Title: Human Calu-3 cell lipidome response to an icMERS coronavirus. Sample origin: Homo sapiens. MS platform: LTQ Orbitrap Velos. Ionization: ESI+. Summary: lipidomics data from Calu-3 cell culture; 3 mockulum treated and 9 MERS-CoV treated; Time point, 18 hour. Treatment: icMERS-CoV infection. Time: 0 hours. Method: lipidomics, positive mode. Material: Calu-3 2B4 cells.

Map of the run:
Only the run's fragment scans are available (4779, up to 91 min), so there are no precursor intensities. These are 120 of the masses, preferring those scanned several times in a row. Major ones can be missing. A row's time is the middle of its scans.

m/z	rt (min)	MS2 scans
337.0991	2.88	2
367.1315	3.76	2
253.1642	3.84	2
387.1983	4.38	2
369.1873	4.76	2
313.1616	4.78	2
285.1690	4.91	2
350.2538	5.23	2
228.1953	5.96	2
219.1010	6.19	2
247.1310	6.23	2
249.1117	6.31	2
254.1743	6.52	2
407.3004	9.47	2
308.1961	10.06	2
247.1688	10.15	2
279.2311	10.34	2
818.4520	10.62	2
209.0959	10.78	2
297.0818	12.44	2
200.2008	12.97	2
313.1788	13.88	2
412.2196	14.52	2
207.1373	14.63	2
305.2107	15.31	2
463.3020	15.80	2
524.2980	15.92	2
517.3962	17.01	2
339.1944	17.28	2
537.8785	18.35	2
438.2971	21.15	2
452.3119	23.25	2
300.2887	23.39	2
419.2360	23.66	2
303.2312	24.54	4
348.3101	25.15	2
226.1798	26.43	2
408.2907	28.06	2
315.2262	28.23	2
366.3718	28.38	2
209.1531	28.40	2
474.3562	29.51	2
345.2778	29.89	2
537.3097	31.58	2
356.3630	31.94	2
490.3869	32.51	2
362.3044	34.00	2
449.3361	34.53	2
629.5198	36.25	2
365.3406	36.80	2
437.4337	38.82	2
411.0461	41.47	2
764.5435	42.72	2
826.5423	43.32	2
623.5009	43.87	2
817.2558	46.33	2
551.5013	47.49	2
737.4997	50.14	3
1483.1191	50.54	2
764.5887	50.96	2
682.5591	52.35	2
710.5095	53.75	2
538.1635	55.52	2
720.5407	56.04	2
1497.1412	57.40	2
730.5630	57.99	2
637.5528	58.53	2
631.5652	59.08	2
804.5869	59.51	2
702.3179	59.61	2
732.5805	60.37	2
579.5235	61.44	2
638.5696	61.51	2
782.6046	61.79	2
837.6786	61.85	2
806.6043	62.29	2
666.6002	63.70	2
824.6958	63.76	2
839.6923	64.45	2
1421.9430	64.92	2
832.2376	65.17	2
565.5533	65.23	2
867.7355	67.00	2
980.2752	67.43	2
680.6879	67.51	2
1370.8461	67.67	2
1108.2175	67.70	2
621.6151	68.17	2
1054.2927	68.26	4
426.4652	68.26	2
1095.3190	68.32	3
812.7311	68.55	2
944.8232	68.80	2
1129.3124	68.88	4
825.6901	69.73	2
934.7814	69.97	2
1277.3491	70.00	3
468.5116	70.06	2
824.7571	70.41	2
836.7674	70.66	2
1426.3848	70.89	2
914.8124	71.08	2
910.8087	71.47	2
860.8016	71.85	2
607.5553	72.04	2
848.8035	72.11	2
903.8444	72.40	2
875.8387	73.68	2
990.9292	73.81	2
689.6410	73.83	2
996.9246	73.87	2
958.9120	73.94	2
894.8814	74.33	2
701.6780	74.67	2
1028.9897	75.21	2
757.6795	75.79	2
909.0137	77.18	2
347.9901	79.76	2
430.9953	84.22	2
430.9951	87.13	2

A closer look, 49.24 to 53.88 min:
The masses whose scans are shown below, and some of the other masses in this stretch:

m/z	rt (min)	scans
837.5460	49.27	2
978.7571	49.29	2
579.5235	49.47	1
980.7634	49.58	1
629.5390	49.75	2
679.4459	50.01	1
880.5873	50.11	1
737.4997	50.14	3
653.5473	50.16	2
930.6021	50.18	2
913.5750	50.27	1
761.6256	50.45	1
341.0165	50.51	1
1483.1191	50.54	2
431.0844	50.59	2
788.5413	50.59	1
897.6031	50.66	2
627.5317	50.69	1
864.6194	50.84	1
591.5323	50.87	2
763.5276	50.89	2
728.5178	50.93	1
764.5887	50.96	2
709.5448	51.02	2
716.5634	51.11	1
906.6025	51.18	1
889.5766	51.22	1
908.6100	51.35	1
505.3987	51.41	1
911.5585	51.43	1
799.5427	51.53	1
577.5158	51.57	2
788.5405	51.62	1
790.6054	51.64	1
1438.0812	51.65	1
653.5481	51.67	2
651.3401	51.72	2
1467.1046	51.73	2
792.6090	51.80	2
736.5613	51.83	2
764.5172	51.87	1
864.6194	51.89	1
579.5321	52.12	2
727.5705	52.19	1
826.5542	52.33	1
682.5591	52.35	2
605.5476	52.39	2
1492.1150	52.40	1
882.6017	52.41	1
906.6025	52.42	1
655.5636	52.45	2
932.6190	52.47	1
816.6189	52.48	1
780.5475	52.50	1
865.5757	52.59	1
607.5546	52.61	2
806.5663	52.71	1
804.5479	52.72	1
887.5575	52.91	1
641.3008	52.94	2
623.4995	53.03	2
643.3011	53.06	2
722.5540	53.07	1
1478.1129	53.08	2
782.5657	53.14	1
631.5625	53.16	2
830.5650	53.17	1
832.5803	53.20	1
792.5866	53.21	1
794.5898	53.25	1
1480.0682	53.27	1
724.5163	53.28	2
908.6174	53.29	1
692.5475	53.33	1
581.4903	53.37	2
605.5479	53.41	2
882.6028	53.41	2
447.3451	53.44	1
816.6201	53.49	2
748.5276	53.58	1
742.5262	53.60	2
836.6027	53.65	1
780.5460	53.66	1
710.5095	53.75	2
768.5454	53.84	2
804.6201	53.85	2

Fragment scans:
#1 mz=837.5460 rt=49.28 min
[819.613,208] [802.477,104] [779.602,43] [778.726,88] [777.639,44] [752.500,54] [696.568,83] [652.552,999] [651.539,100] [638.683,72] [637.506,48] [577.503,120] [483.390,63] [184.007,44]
Ion formula probably C43H82O13P+. This ion alone may not settle the call.

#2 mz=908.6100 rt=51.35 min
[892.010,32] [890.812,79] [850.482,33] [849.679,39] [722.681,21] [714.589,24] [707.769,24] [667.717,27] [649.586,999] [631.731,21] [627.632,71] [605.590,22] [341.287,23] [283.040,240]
Tentatively the lipid PI 38:3 (C47H85O13P, [M+NH4]+). What was isolated is the M+2 isotope of that ion. Confidence 0.58.

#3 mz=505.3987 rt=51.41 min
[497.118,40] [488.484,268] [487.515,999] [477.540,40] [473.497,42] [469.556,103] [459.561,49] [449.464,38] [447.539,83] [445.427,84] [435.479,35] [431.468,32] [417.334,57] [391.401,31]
Ion formula probably C30H53N2O4+. A better scan would help confirm this. Much of the strong signal is not assigned to this ion.

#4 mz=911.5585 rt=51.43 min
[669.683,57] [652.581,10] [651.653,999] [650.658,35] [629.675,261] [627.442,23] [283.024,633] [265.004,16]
Composition C47H85NaO13P+; not identified further. A better scan would help confirm this. Much of the strong signal is not assigned to this ion.

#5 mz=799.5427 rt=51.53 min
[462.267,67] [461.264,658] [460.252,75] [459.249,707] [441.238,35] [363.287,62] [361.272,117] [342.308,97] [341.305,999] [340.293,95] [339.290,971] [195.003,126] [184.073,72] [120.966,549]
Fragments: 341.305 C21H41O3+, 339.290 C21H39O3+. Ion formula probably C42H81NaO10P+.

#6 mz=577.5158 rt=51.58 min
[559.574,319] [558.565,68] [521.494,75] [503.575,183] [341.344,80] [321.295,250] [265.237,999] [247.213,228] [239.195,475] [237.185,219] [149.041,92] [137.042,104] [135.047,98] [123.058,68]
Composition C37H69O4+; not identified further. A better scan would help confirm this.

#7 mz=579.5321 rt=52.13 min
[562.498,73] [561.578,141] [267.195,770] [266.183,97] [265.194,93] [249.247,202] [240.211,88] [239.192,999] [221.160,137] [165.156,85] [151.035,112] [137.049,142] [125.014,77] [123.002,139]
Composition C37H71O4+; not identified further. A better scan would help confirm this.

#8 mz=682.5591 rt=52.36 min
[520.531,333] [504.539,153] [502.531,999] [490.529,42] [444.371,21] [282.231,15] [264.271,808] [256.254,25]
Composition C40H76NO7+; not identified further. A better scan would help confirm this.

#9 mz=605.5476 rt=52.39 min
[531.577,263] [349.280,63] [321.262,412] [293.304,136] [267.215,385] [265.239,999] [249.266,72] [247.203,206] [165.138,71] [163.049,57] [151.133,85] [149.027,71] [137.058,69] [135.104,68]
Composition C39H73O4+; not identified further. A better scan would help confirm this.

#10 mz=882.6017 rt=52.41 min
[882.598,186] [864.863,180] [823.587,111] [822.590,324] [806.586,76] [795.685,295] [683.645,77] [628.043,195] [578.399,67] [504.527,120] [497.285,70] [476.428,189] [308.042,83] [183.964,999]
Ion formula probably C45H89NO13P+. This ion alone may not settle the call.

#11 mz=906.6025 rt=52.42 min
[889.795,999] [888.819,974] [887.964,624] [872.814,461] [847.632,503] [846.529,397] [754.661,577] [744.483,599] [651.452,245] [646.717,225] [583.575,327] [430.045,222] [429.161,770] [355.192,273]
Ion formula probably C47H89NO13P+. A better scan would help confirm this.

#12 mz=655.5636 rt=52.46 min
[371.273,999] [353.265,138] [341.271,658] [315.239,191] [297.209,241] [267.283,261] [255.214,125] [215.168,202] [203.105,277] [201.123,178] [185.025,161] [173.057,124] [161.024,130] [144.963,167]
Composition C43H75O4+; not identified further. A better scan would help confirm this.

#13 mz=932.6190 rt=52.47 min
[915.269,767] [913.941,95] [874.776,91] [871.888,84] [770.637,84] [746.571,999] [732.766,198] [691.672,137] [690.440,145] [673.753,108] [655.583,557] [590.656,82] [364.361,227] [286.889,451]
Ion formula probably C49H91NO13P+.

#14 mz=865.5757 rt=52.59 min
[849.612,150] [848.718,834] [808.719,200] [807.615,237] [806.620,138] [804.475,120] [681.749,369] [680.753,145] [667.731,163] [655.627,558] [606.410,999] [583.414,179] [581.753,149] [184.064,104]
Ion formula probably C45H86O13P+. This ion alone may not settle the call. Much of the strong signal is not assigned to this ion.

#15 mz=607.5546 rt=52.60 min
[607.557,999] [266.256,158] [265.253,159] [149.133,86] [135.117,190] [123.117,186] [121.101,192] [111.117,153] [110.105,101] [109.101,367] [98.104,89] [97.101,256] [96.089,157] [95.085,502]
Ion formula probably C39H73O4+.

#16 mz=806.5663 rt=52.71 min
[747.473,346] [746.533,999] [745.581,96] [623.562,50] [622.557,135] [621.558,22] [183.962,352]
Ion formula probably C46H81NO8P+. A better scan would help confirm this. Much of the strong signal is not assigned to this ion.

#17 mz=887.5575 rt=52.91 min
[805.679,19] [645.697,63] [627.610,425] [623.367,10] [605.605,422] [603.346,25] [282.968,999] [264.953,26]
Ion formula probably C45H85NaO13P+. A better scan would help confirm this.

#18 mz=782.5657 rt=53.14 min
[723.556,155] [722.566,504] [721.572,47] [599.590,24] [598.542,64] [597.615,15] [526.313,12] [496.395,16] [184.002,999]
Probably PC 36:4, C44H80NO8P, as [M+H]+. Confidence 0.83.

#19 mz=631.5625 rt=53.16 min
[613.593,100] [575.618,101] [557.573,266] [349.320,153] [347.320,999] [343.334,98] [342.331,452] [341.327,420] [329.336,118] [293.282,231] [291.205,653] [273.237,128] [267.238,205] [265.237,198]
Ion formula probably C41H75O4+. A better scan would help confirm this.

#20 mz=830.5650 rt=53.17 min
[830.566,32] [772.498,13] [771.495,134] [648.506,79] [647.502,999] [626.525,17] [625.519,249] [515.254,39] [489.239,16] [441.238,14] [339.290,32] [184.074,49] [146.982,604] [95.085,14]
Assigned ions: 771.495 C43H73NaO8P+, 146.982 C2H5NaO4P+. Likely formula C46H82NO8P ([M+Na]+, ion C46H82NNaO8P+). Confidence 0.78. Likely class: Glycerophospholipids.

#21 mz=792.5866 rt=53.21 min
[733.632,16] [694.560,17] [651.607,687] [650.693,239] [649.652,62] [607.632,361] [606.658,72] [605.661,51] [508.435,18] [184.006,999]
Ion formula probably C46H83NO7P+. A better scan would help confirm this.

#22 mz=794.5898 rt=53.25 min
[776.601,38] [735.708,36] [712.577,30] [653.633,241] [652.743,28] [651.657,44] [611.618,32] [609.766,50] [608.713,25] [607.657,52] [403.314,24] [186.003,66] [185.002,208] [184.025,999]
Ion formula probably C42H85NO10P+. A better scan would help confirm this.

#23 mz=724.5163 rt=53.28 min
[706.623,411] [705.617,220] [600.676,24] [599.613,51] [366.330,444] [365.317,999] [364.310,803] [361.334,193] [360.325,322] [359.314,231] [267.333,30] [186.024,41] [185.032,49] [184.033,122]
Ion formula probably C41H73NO7P+. What was isolated is the M+2 isotope of that ion. Confidence 0.71.

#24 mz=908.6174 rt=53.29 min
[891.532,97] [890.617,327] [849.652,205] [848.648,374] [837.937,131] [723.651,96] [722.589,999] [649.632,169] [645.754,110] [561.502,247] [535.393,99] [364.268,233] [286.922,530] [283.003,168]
Ion formula probably C47H91NO13P+. This ion alone may not settle the call.

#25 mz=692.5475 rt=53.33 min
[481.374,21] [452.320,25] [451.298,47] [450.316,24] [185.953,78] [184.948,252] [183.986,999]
Likely inorganic or metal-containing ion. Confidence 0.65.

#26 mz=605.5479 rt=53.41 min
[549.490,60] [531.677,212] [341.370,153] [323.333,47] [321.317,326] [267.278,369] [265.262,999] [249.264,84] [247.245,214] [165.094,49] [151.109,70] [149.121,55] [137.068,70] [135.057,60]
Ion formula probably C39H73O4+.

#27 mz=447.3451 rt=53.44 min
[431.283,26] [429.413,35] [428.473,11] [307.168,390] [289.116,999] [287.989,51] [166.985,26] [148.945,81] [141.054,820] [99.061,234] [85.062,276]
Ion formula probably C28H47O4+. A better scan would help confirm this. Much of the strong signal is not assigned to this ion.

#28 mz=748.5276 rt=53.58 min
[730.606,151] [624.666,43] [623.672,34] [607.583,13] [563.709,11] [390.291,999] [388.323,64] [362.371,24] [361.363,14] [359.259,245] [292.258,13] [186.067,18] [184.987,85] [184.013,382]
Fragment formulas: 388.323 C25H42NO2+, 359.259 C23H35O3+. Ion formula probably C43H75NO7P+. Confidence 0.74.

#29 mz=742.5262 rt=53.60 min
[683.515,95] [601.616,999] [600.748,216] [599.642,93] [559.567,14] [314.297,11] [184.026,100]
Ion formula probably C41H75NO8P+. What was isolated is the M+2 isotope of that ion.

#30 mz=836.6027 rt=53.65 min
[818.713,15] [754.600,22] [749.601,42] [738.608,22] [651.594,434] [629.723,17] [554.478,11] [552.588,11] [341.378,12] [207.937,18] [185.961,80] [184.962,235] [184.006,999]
Ion formula probably C48H85NO8P+. What was isolated is the M+2 isotope of that ion.

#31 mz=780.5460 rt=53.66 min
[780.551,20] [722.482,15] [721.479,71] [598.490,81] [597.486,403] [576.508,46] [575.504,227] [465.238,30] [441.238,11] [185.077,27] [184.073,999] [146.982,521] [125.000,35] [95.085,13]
Peaks explained: 575.504 C37H67O4+, 146.982 C2H5NaO4P+. Ion formula probably C42H80NNaO8P+. Confidence 0.62. Likely class: Glycerophospholipids.

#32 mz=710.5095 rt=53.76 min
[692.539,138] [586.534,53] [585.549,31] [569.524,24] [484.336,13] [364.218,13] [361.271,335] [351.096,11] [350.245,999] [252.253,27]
Ion formula probably C40H73NO7P+. A better scan would help confirm this. Confidence 0.70.

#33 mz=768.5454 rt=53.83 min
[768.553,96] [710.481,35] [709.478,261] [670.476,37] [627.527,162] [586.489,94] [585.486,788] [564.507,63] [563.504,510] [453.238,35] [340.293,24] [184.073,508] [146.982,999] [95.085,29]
Fragment formulas: 709.478 C38H71NaO8P+, 563.504 C36H67O4+, 146.982 C2H5NaO4P+. Ion formula probably C41H80NNaO8P+. Confidence 0.74. Likely class: Glycerophospholipids.

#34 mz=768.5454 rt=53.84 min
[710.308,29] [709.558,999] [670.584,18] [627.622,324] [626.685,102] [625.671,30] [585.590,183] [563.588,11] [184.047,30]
Ion formula probably C41H80NNaO8P+. A better scan would help confirm this.

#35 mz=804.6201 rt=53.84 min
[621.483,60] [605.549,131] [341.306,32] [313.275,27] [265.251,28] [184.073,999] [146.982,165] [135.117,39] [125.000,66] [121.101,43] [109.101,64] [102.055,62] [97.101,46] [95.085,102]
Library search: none. Formula: undetermined. By mass alone: 109.101 C8H13+, 102.055 C4H8NO2+, 95.085 C7H11+.

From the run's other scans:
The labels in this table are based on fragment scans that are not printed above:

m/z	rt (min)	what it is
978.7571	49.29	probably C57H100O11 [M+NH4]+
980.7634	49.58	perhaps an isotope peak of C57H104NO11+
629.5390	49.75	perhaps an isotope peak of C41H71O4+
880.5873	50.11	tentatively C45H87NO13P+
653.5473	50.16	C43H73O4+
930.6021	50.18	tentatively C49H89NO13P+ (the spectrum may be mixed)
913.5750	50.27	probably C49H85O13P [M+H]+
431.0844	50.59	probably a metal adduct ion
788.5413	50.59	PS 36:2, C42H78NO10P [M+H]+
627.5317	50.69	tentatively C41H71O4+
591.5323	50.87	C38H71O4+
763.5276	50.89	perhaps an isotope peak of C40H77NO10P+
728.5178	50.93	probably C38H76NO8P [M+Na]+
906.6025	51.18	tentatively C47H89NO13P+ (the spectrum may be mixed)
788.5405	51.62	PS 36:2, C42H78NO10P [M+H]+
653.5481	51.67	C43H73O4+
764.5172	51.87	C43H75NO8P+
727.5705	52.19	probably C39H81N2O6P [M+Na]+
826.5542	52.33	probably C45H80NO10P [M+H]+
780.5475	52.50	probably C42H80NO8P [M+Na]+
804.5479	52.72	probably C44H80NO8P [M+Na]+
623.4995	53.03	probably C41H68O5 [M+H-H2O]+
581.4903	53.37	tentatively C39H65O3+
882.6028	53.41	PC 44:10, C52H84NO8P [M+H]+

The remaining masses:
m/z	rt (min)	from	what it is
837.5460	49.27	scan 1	tentatively C43H82O13P+
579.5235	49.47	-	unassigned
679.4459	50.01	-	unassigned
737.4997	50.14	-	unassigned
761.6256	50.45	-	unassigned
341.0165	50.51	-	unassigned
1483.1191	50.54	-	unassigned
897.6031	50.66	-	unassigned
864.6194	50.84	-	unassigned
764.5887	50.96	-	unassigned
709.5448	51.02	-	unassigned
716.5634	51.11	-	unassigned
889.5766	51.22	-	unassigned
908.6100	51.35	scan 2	perhaps an isotope peak of C47H89NO13P+
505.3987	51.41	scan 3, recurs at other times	tentatively C30H53N2O4+ (the spectrum may be mixed) (perhaps background, or a peak's tail)
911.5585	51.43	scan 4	probably C47H85NaO13P+ (the spectrum may be mixed)
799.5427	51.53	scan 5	tentatively C42H81NaO10P+
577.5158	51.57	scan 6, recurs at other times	probably C37H69O4+ (perhaps background, or a peak's tail)
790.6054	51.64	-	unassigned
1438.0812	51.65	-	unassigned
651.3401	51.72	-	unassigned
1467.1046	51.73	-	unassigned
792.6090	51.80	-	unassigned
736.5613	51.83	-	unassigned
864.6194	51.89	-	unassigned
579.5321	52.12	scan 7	probably C37H71O4+
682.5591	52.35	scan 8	probably C40H76NO7+
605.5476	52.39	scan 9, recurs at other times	probably C39H73O4+ (perhaps background, or a peak's tail)
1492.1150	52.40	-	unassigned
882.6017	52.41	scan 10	tentatively C45H89NO13P+
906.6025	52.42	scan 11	tentatively C47H89NO13P+
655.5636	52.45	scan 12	probably C43H75O4+
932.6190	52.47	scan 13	tentatively C49H91NO13P+
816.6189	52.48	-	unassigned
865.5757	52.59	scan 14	tentatively C45H86O13P+ (the spectrum may be mixed)
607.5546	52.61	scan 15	perhaps an isotope peak of C39H73O4+
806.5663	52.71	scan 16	tentatively C46H81NO8P+ (the spectrum may be mixed)
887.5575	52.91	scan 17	tentatively C45H85NaO13P+
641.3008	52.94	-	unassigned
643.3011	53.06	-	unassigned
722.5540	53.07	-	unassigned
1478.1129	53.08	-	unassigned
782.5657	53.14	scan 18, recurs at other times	likely PC 36:4, C44H80NO8P [M+H]+ (perhaps background, or a peak's tail)
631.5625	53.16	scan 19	tentatively C41H75O4+
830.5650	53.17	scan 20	probably C46H82NO8P [M+Na]+
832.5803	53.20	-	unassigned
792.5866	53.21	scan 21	tentatively C46H83NO7P+
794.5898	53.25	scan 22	tentatively C42H85NO10P+
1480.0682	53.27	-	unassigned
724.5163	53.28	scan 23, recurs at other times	perhaps an isotope peak of C41H73NO7P+ (perhaps background, or a peak's tail)
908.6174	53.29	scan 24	tentatively C47H91NO13P+
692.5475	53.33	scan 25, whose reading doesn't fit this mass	unassigned
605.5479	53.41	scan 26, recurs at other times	tentatively C39H73O4+ (perhaps background, or a peak's tail)
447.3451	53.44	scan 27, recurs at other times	tentatively C28H47O4+ (the spectrum may be mixed) (perhaps background, or a peak's tail)
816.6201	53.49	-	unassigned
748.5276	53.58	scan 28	tentatively C43H75NO7P+
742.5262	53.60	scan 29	perhaps an isotope peak of C41H75NO8P+
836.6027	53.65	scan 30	perhaps an isotope peak of C48H85NO8P+
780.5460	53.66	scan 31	tentatively C42H80NNaO8P+
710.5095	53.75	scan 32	tentatively C40H73NO7P+
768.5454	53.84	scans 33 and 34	tentatively C41H80NNaO8P+
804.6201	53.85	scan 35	unassigned